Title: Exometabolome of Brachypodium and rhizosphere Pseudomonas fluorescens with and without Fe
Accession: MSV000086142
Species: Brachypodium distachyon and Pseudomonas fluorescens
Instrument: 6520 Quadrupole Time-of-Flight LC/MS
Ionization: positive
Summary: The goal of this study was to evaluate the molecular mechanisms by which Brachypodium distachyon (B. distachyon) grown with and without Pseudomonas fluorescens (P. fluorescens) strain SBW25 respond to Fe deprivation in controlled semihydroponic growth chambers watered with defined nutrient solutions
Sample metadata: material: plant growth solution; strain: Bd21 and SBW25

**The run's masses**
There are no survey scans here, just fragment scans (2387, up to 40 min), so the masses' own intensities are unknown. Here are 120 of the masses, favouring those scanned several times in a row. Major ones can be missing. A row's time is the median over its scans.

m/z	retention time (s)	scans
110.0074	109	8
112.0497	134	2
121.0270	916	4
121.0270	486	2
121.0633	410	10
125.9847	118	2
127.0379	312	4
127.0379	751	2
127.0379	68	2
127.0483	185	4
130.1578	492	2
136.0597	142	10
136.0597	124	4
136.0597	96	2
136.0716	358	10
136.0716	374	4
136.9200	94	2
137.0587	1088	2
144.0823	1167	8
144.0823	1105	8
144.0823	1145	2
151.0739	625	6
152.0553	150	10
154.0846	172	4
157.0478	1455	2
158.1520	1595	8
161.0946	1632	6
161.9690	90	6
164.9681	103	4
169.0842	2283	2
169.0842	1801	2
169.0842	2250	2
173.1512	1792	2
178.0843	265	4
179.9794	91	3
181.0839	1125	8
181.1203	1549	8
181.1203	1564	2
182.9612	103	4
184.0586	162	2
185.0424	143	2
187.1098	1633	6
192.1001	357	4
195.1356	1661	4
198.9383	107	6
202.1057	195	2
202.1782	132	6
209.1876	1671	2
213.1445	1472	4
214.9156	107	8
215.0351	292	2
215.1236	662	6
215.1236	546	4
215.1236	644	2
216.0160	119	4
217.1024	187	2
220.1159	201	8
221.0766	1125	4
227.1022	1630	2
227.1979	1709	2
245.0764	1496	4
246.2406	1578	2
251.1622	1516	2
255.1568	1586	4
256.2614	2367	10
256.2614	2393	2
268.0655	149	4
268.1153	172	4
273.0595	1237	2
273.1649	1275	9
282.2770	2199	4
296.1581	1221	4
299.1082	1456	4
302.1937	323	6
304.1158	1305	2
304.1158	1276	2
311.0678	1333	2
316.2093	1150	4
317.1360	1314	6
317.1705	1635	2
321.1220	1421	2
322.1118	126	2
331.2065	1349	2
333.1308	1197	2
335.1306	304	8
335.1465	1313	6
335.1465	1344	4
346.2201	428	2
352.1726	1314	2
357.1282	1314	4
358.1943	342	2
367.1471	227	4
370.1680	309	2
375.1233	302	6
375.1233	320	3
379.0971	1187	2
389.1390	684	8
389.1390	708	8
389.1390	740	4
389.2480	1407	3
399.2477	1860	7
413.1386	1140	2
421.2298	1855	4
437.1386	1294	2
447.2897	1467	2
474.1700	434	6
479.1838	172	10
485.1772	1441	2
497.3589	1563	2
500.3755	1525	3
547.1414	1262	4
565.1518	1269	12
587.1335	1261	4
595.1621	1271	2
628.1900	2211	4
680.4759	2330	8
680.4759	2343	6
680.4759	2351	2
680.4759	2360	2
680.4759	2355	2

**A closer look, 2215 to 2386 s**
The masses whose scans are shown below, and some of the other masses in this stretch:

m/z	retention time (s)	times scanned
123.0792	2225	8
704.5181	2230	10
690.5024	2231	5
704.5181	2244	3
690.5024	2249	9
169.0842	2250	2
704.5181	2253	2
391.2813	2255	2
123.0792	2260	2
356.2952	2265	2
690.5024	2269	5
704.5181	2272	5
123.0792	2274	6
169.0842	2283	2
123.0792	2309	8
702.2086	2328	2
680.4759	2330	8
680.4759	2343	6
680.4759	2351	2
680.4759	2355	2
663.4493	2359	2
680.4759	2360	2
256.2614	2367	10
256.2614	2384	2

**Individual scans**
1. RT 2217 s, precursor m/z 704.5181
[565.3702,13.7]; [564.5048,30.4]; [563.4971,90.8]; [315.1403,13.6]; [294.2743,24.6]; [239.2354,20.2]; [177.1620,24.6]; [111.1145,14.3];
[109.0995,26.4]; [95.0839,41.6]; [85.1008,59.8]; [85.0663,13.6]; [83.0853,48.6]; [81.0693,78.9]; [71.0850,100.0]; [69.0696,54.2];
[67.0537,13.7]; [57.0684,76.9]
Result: Level 3: PE 33:1 | C38H74NO8P | [M+H]+.
Peak assignments: m/z 564.5048 C32H71NO4P+; m/z 563.4971 C36H67O4+; m/z 239.2354 C16H31O+; m/z 177.1620 C13H21+; m/z 109.0995 C8H13+; m/z 95.0839 C7H11+; m/z 85.1008 C6H13+; m/z 83.0853 C6H11+; m/z 81.0693 C6H9+; m/z 71.0850 C5H11+; m/z 69.0696 C5H9+; m/z 67.0537 C5H7+; m/z 57.0684 C4H9+

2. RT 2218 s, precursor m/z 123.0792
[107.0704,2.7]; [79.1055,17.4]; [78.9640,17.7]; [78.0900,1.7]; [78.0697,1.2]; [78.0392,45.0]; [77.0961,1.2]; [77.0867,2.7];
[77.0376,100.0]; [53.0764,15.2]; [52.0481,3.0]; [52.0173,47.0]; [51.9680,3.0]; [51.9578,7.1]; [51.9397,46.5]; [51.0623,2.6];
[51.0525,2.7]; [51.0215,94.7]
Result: Ion C8H11O+, likely [M+H]+ of C8H10O; structure open.
Peak assignments: m/z 77.0376 C6H5+ loss of C2H6O; m/z 51.0215 C4H3+ loss of C4H8O
Ranked candidates for C8H10O [M+H]+: 2-Phenylethanol, OCCc1ccccc1 (17%); something else (83%)

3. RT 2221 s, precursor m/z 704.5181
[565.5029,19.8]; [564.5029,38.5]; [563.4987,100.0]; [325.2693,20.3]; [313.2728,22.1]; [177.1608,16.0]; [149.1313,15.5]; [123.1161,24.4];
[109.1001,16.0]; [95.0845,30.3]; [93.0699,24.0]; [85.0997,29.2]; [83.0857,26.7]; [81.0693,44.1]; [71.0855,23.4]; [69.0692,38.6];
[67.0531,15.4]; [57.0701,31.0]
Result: Fragments are those of a phosphatidylethanolamine. Mass fits PE 33:1, C38H74NO8P, as [M+H]+.
Peak assignments: m/z 563.4987 C36H67O4+; m/z 325.2693 C20H37O3+; m/z 313.2728 C19H37O3+; m/z 149.1313 C11H17+; m/z 123.1161 C9H15+; m/z 109.1001 C8H13+; m/z 95.0845 C7H11+; m/z 93.0699 C7H9+; m/z 85.0997 C6H13+; m/z 83.0857 C6H11+; m/z 81.0693 C6H9+; m/z 71.0855 C5H11+; m/z 69.0692 C5H9+; m/z 67.0531 C5H7+; m/z 57.0701 C4H9+

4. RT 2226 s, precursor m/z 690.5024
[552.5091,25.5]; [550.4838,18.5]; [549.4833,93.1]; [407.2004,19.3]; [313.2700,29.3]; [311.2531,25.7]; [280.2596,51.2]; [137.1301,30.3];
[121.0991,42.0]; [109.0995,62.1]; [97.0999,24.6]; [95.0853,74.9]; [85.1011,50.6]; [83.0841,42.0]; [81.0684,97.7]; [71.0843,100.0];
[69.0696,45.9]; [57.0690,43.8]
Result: Level 3: PE 32:1 | C37H72NO8P | [M+H]+.
Peak assignments: m/z 549.4833 C35H65O4+; m/z 313.2700 C19H37O3+; m/z 280.2596 C18H34NO+; m/z 121.0991 C9H13+; m/z 109.0995 C8H13+; m/z 97.0999 C7H13+; m/z 95.0853 C7H11+; m/z 85.1011 C6H13+; m/z 83.0841 C6H11+; m/z 81.0684 C6H9+; m/z 71.0843 C5H11+; m/z 69.0696 C5H9+; m/z 57.0690 C4H9+

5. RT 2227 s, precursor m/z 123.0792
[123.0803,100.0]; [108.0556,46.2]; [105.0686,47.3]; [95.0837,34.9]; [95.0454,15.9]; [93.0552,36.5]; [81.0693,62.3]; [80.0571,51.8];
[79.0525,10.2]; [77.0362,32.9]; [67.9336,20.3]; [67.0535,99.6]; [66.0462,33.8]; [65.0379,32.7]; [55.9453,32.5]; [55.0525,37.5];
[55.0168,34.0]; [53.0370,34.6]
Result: Composition C8H11O+; not identified further.
Peak assignments: m/z 123.0803 precursor; m/z 108.0556 C7H8O+•; m/z 105.0686 C8H9+ loss of H2O; m/z 95.0837 C7H11+ loss of CO; m/z 81.0693 C6H9+ loss of C2H2O; m/z 79.0525 C6H7+ loss of C2H4O; m/z 67.0535 C5H7+ loss of C3H4O; m/z 65.0379 C5H5+ loss of C3H6O; m/z 55.0168 C3H3O+ loss of C5H8

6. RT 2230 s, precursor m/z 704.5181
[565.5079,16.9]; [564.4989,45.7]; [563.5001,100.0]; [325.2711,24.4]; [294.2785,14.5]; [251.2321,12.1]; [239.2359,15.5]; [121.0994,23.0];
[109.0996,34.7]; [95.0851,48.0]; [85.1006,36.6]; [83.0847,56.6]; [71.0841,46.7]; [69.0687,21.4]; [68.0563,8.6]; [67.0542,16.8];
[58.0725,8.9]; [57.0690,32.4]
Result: phosphatidylethanolamine; PE 33:1; C38H74NO8P; [M+H]+. Sum composition; the individual chains are not resolved.
Peak assignments: m/z 563.5001 C36H67O4+; m/z 325.2711 C20H37O3+; m/z 294.2785 C19H36NO+; m/z 239.2359 C16H31O+; m/z 121.0994 C9H13+; m/z 109.0996 C8H13+; m/z 95.0851 C7H11+; m/z 85.1006 C6H13+; m/z 83.0847 C6H11+; m/z 71.0841 C5H11+; m/z 69.0687 C5H9+; m/z 67.0542 C5H7+; m/z 57.0690 C4H9+

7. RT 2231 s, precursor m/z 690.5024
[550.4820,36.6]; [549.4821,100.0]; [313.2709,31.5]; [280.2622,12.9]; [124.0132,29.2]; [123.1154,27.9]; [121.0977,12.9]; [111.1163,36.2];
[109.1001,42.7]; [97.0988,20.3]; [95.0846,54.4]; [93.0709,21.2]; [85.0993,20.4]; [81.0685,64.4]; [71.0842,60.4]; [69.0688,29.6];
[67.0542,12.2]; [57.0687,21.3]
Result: Fragments are those of a phosphatidylethanolamine. Mass fits PE 32:1, C37H72NO8P, as [M+H]+.
Peak assignments: m/z 549.4821 C35H65O4+; m/z 313.2709 C19H37O3+; m/z 280.2622 C18H34NO+; m/z 123.1154 C9H15+; m/z 111.1163 C8H15+; m/z 109.1001 C8H13+; m/z 95.0846 C7H11+; m/z 81.0685 C6H9+; m/z 71.0842 C5H11+; m/z 69.0688 C5H9+; m/z 67.0542 C5H7+; m/z 57.0687 C4H9+

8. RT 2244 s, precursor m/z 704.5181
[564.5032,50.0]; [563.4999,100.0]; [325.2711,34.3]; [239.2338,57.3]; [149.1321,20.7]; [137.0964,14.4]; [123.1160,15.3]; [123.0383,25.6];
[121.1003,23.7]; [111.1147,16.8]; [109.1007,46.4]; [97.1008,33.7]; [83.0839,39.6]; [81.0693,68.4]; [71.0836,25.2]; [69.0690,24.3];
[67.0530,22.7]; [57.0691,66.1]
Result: Lipid: PE 33:1 (C38H74NO8P, [M+H]+).
Peak assignments: m/z 563.4999 C36H67O4+; m/z 325.2711 C20H37O3+; m/z 239.2338 C16H31O+; m/z 149.1321 C11H17+; m/z 123.1160 C9H15+; m/z 121.1003 C9H13+; m/z 109.1007 C8H13+; m/z 97.1008 C7H13+; m/z 83.0839 C6H11+; m/z 81.0693 C6H9+; m/z 69.0690 C5H9+; m/z 67.0530 C5H7+; m/z 57.0691 C4H9+

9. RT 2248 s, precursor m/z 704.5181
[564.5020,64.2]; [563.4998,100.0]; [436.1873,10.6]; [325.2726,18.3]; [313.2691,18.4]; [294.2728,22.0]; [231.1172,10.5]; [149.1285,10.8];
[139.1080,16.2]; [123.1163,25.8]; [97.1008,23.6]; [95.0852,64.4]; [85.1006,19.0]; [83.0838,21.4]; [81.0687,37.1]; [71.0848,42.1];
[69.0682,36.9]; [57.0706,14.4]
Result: [M+H]+ of PE 33:1, C38H74NO8P (rule-based lipid annotation).
Peak assignments: m/z 563.4998 C36H67O4+; m/z 325.2726 C20H37O3+; m/z 313.2691 C19H37O3+; m/z 123.1163 C9H15+; m/z 97.1008 C7H13+; m/z 95.0852 C7H11+; m/z 85.1006 C6H13+; m/z 83.0838 C6H11+; m/z 81.0687 C6H9+; m/z 71.0848 C5H11+

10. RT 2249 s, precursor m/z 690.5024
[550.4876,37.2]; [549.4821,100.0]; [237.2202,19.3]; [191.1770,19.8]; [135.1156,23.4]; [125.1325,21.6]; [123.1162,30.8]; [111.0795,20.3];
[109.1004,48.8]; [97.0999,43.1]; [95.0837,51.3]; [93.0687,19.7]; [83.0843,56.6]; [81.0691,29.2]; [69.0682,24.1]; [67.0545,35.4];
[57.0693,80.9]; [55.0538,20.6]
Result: phosphatidylethanolamine; PE 32:1; C37H72NO8P; [M+H]+. Only the total of carbons and double bonds is known.
Peak assignments: m/z 549.4821 C35H65O4+; m/z 237.2202 C16H29O+; m/z 191.1770 C14H23+; m/z 135.1156 C10H15+; m/z 125.1325 C9H17+; m/z 123.1162 C9H15+; m/z 111.0795 C7H11O+; m/z 109.1004 C8H13+; m/z 97.0999 C7H13+; m/z 95.0837 C7H11+; m/z 93.0687 C7H9+; m/z 83.0843 C6H11+; m/z 81.0691 C6H9+; m/z 67.0545 C5H7+; m/z 57.0693 C4H9+; m/z 55.0538 C4H7+

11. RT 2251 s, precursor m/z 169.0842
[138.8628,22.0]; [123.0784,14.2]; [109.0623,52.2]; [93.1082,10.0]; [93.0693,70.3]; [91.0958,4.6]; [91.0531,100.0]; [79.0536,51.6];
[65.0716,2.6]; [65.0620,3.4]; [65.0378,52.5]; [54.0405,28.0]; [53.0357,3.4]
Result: Ion C9H13O3+, likely [M+H]+ of C9H12O3; structure open.
Peak assignments: m/z 123.0784 C8H11O+ loss of CH2O2; m/z 93.0693 C7H9+ loss of C2H4O3; m/z 91.0531 C7H7+ loss of C2H6O3; m/z 79.0536 C6H7+ loss of C3H6O3; m/z 65.0378 C5H5+
Ranked candidates for C9H12O3 [M+H]+: methyl 2-methyl-4-oxocyclohex-2-ene-1-carboxylate, COC(=O)C1CCC(=O)C=C1C (17%); 4-methoxy-2-[(E)-prop-1-enyl]-2,3-dihydropyran-6-one, CC=CC1CC(OC)=CC(=O)O1 (5%); methyl 4-oxocycloheptene-1-carboxylate, COC(=O)C1=CCC(=O)CCC1 (4%); something else (74%)

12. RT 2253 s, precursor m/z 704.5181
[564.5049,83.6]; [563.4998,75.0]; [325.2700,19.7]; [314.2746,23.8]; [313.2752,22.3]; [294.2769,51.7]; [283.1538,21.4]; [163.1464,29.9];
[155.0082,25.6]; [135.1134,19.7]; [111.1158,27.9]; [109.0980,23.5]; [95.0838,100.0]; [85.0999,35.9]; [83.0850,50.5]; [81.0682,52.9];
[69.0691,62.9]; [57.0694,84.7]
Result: phosphatidylethanolamine; PE 33:1; C38H74NO8P; [M+H]+.
Peak assignments: m/z 564.5049 C32H71NO4P+; m/z 563.4998 C36H67O4+; m/z 325.2700 C20H37O3+; m/z 313.2752 C22H35N+•; m/z 294.2769 C19H36NO+; m/z 163.1464 C12H19+; m/z 155.0082 C3H8O5P+; m/z 111.1158 C8H15+; m/z 95.0838 C7H11+; m/z 85.0999 C6H13+; m/z 83.0850 C6H11+; m/z 81.0682 C6H9+; m/z 69.0691 C5H9+; m/z 57.0694 C4H9+

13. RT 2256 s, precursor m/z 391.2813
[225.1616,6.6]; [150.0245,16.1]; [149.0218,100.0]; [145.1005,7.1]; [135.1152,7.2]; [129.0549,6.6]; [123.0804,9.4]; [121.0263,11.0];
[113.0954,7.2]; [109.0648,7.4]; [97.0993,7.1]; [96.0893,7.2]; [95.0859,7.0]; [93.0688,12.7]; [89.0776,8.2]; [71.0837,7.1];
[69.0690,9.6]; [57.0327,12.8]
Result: Ion C24H39O4+, likely [M+H]+ of C24H38O4; structure open.
Peak assignments: m/z 149.0218 C8H5O3+; m/z 145.1005 C11H13+; m/z 135.1152 C10H15+; m/z 123.0804 C8H11O+; m/z 121.0263 C7H5O2+; m/z 113.0954 C7H13O+; m/z 109.0648 C7H9O+; m/z 93.0688 C7H9+; m/z 69.0690 C5H9+; m/z 57.0327 C3H5O+
Ranked candidates for C24H38O4 [M+H]+: Dioctyl Phthalate, CCCCCCCCOC(=O)c1ccccc1C(=O)OCCCCCCCC (12%); bis(2-methyloct-5-yn-4-yl) hexanedioate, CCC#CC(CC(C)C)OC(=O)CCCCC(=O)OC(C#CCC)CC(C)C (5%); bis[(2E)-3,7-dimethylocta-2,6-dienyl] butanedioate, CC(C)=CCCC(C)=CCOC(=O)CCC(=O)OCC=C(C)CCC=C(C)C (3%); something else (80%)

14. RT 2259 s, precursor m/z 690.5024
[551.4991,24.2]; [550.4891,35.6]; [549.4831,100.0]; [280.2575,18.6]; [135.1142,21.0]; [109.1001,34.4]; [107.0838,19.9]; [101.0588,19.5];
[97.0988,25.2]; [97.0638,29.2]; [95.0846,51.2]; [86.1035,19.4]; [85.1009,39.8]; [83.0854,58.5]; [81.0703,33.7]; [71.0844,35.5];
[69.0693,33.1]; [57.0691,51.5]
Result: [M+H]+ of PE 32:1, C37H72NO8P (rule-based lipid annotation).
Peak assignments: m/z 551.4991 C35H67O4+; m/z 549.4831 C35H65O4+; m/z 109.1001 C8H13+; m/z 107.0838 C8H11+; m/z 101.0588 C5H9O2+; m/z 97.0638 C6H9O+; m/z 95.0846 C7H11+; m/z 85.1009 C6H13+; m/z 83.0854 C6H11+; m/z 81.0703 C6H9+; m/z 71.0844 C5H11+; m/z 69.0693 C5H9+; m/z 57.0691 C4H9+

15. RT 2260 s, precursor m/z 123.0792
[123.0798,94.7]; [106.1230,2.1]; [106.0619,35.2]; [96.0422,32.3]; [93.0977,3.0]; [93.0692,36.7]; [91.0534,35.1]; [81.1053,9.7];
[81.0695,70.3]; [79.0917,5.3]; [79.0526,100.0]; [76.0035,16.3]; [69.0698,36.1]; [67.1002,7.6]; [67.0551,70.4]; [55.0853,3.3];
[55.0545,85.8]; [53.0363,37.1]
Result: Composition C8H11O+; not identified further. May be an in-source fragment.
Peak assignments: m/z 123.0798 precursor; m/z 93.0692 C7H9+ loss of CH2O; m/z 91.0534 C7H7+ loss of CH4O; m/z 81.0695 C6H9+ loss of C2H2O; m/z 79.0526 C6H7+ loss of C2H4O; m/z 69.0698 C5H9+ loss of C3H2O; m/z 55.0545 C4H7+ loss of C4H4O

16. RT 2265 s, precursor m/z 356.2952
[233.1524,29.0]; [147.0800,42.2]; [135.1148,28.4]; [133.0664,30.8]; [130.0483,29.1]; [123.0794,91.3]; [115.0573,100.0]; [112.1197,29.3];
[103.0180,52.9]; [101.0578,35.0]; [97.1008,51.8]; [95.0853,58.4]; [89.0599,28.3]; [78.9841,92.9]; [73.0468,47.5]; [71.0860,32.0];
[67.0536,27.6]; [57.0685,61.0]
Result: Small ions: 130.0483 C5H8NO3+, 97.1008 C7H13+, 95.0853 C7H11+, 89.0599 C4H9O2+, 71.0860 C5H11+, 67.0536 C5H7+, 57.0685 C4H9+. Commonly read as 89.0599 (polyethylene glycol unit), though other structures fit.

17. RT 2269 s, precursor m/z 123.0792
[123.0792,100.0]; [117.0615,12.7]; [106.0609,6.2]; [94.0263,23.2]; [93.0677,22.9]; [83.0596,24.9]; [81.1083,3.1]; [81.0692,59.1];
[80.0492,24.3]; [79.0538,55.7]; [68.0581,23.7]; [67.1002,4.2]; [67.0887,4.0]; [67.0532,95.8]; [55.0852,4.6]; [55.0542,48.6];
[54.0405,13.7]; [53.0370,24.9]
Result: Composition C8H11O+; not identified further.
Peak assignments: m/z 123.0792 precursor; m/z 81.0692 C6H9+ loss of C2H2O; m/z 79.0538 C6H7+ loss of C2H4O; m/z 67.0532 C5H7+ loss of C3H4O; m/z 55.0542 C4H7+ loss of C4H4O

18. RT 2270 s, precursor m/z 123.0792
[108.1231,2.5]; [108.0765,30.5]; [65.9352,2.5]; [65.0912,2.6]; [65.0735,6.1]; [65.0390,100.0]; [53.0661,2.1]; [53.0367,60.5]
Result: Ion C8H11O+, likely [M+H]+ of C8H10O; structure open.
Peak assignments: m/z 65.0390 C5H5+ loss of C3H6O

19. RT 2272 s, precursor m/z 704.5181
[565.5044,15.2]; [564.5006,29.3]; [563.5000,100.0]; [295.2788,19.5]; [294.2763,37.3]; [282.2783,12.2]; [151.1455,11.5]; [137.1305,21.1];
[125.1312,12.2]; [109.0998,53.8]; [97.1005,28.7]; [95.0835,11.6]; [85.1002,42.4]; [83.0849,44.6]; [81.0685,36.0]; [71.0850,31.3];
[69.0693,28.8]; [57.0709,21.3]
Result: Lipid: PE 33:1 (C38H74NO8P, [M+H]+).
Peak assignments: m/z 563.5000 C36H67O4+; m/z 294.2763 C19H36NO+; m/z 282.2783 C18H36NO+; m/z 137.1305 C10H17+; m/z 125.1312 C9H17+; m/z 109.0998 C8H13+; m/z 97.1005 C7H13+; m/z 85.1002 C6H13+; m/z 83.0849 C6H11+; m/z 81.0685 C6H9+; m/z 71.0850 C5H11+; m/z 69.0693 C5H9+

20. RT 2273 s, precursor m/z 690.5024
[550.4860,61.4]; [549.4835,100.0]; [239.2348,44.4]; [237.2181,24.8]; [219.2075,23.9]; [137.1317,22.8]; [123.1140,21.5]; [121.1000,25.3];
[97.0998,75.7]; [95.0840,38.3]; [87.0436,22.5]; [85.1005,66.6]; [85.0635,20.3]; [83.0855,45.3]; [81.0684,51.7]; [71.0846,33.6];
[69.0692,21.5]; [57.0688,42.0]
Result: phosphatidylethanolamine; PE 32:1; C37H72NO8P; [M+H]+.
Peak assignments: m/z 549.4835 C35H65O4+; m/z 239.2348 C16H31O+; m/z 237.2181 C16H29O+; m/z 219.2075 C16H27+; m/z 137.1317 C10H17+; m/z 121.1000 C9H13+; m/z 97.0998 C7H13+; m/z 95.0840 C7H11+; m/z 87.0436 C4H7O2+; m/z 85.1005 C6H13+; m/z 85.0635 C5H9O+; m/z 83.0855 C6H11+; m/z 81.0684 C6H9+; m/z 71.0846 C5H11+; m/z 69.0692 C5H9+; m/z 57.0688 C4H9+

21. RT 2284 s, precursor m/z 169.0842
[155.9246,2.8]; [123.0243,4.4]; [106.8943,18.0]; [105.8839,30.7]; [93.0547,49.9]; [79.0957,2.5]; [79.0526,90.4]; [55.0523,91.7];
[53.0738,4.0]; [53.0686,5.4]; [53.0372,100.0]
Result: Ion C9H13O3+, likely [M+H]+ of C9H12O3; structure open.
Peak assignments: m/z 93.0547 C3H9O3+ loss of C6H4; m/z 79.0526 C6H7+ loss of C3H6O3; m/z 53.0372 C4H5+
Ranked candidates for C9H12O3 [M+H]+: 3-but-3-enoxy-4-methyl-2H-furan-5-one, C=CCCOC1=C(C)C(=O)OC1 (8%); 3-but-3-en-2-yloxy-2-methyl-2H-furan-5-one, C=CC(C)OC1=CC(=O)OC1C (5%); 3-but-3-enoxy-2-methyl-2H-furan-5-one, C=CCCOC1=CC(=O)OC1C (4%); something else (83%)

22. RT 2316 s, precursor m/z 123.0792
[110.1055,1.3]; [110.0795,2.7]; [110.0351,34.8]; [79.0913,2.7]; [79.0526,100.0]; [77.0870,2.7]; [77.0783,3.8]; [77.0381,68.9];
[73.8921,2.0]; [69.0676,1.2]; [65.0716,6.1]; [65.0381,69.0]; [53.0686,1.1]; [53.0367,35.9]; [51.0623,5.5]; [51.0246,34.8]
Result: Ion C8H11O+, likely [M+H]+ of C8H10O; structure open. A better scan would help confirm this.
Peak assignments: m/z 79.0526 C6H7+ loss of C2H4O; m/z 77.0381 C6H5+ loss of C2H6O; m/z 65.0381 C5H5+ loss of C3H6O
Ranked candidates for C8H10O [M+H]+: 4-Ethylphenol, CCc1ccc(O)cc1 (12%); 2-Ethylphenol, CCc1ccccc1O (11%); Ethyl phenyl ether, CCOc1ccccc1 (9%); something else (68%)

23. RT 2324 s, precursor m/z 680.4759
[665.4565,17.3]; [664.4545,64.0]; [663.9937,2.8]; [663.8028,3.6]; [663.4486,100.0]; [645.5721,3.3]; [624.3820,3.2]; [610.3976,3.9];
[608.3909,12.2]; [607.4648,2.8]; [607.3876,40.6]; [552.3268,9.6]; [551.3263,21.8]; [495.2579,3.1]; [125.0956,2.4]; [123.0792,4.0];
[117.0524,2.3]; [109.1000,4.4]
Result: Tentatively Tris(2,4-di-tert-butylphenyl)phosphate, CC(C)(C)c1ccc(OP(=O)(Oc2ccc(C(C)(C)C)cc2C(C)(C)C)Oc2ccc(C(C)(C)C)cc2C(C)(C)C)c(C(C)(C)C)c1 (C42H63O4P, [M+NH4]+). This ion alone may not settle the call.
Peak assignments: m/z 664.4545 C42H65O4P+•; m/z 663.4486 C42H64O4P+ loss of NH3; m/z 607.3876 C38H56O4P+ loss of C4H11N; m/z 551.3263 C34H48O4P+; m/z 123.0792 C8H11O+; m/z 109.1000 C8H13+

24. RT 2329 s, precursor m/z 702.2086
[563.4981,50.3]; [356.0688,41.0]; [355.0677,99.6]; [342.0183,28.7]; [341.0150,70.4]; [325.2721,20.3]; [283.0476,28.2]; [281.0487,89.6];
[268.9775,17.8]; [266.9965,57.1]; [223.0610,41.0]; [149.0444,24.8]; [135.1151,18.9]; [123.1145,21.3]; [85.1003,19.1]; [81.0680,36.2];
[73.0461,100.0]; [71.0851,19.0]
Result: Small ions: 135.1151 C10H15+, 85.1003 C6H13+, 71.0851 C5H11+.

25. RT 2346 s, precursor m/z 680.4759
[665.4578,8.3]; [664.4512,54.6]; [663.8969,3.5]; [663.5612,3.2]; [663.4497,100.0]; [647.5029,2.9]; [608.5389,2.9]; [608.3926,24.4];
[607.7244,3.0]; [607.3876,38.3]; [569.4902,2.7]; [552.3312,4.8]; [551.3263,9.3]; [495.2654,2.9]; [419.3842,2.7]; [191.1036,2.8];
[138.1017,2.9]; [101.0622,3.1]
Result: Tentatively Tris(2,4-di-tert-butylphenyl)phosphate, CC(C)(C)c1ccc(OP(=O)(Oc2ccc(C(C)(C)C)cc2C(C)(C)C)Oc2ccc(C(C)(C)C)cc2C(C)(C)C)c(C(C)(C)C)c1 (C42H63O4P, [M+NH4]+).
Peak assignments: m/z 663.4497 C42H64O4P+ loss of NH3; m/z 608.3926 C38H57O4P+•; m/z 607.3876 C38H56O4P+ loss of C4H11N; m/z 551.3263 C34H48O4P+
Ranked candidates for C42H63O4P [M+NH4]+: Tris(2,4-di-tert-butylphenyl)phosphate, CC(C)(C)c1ccc(OP(=O)(Oc2ccc(C(C)(C)C)cc2C(C)(C)C)Oc2ccc(C(C)(C)C)cc2C(C)(C)C)c(C(C)(C)C)c1 (64%); something else (36%)

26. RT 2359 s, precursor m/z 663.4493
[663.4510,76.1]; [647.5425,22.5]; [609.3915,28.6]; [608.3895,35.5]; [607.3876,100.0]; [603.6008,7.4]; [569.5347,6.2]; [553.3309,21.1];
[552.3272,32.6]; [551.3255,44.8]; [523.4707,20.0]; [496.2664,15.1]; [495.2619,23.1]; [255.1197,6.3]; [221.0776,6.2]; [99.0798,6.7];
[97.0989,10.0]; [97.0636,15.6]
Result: Ion C42H64O4P+, likely [M+H]+ of C42H63O4P; structure open.
Peak assignments: m/z 663.4510 precursor; m/z 607.3876 C38H56O4P+ loss of C4H8; m/z 551.3255 C34H48O4P+; m/z 496.2664 C30H41O4P+•; m/z 495.2619 C30H40O4P+; m/z 99.0798 C6H11O+; m/z 97.0636 C6H9O+
Ranked candidates for C42H63O4P [M+H]+: Tris(2,4-di-tert-butylphenyl)phosphate, CC(C)(C)c1ccc(OP(=O)(Oc2ccc(C(C)(C)C)cc2C(C)(C)C)Oc2ccc(C(C)(C)C)cc2C(C)(C)C)c(C(C)(C)C)c1 (43%); something else (57%)

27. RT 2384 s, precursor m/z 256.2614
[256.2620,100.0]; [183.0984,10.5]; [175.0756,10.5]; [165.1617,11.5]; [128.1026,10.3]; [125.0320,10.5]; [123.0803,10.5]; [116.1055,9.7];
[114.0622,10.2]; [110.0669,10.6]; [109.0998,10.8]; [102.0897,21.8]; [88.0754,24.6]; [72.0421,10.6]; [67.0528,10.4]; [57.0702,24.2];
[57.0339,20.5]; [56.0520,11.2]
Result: Ion C16H34NO+, likely [M+H]+ of C16H33NO; structure open.

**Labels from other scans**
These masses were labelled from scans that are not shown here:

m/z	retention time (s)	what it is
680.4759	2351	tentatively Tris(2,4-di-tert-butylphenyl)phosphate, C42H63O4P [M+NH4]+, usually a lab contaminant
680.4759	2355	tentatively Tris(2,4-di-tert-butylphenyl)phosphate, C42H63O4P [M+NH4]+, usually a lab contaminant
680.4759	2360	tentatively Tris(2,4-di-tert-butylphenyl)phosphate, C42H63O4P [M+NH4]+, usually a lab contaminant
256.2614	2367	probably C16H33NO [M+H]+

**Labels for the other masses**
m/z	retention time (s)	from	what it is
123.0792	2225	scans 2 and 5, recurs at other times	probably C8H10O [M+H]+ (perhaps background, or a peak's tail)
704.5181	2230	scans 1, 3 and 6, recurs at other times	PE 33:1, C38H74NO8P [M+H]+ (perhaps background, or a peak's tail)
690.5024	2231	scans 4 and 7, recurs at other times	PE 32:1, C37H72NO8P [M+H]+ (perhaps background, or a peak's tail)
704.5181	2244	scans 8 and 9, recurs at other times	PE 33:1, C38H74NO8P [M+H]+ (perhaps background, or a peak's tail)
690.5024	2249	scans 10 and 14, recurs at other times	PE 32:1, C37H72NO8P [M+H]+ (perhaps background, or a peak's tail)
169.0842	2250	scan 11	probably C9H12O3 [M+H]+
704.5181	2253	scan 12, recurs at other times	PE 33:1, C38H74NO8P [M+H]+ (perhaps background, or a peak's tail)
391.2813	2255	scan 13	probably C24H38O4 [M+H]+
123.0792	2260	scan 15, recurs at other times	C8H11O+ (perhaps background, or a peak's tail)
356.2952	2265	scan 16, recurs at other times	unknown (perhaps background, or a peak's tail)
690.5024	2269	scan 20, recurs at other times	PE 32:1, C37H72NO8P [M+H]+ (perhaps background, or a peak's tail)
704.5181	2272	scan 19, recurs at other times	PE 33:1, C38H74NO8P [M+H]+ (perhaps background, or a peak's tail)
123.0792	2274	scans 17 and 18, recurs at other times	probably C8H10O [M+H]+ (perhaps background, or a peak's tail)
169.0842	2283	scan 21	probably C9H12O3 [M+H]+
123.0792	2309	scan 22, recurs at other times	probably C8H10O [M+H]+ (perhaps background, or a peak's tail)
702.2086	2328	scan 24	unknown
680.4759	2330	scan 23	tentatively Tris(2,4-di-tert-butylphenyl)phosphate, C42H63O4P [M+NH4]+, usually a lab contaminant
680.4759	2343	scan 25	tentatively Tris(2,4-di-tert-butylphenyl)phosphate, C42H63O4P [M+NH4]+, usually a lab contaminant
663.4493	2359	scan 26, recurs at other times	probably C42H63O4P [M+H]+ (perhaps background, or a peak's tail)
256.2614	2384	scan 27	probably C16H33NO [M+H]+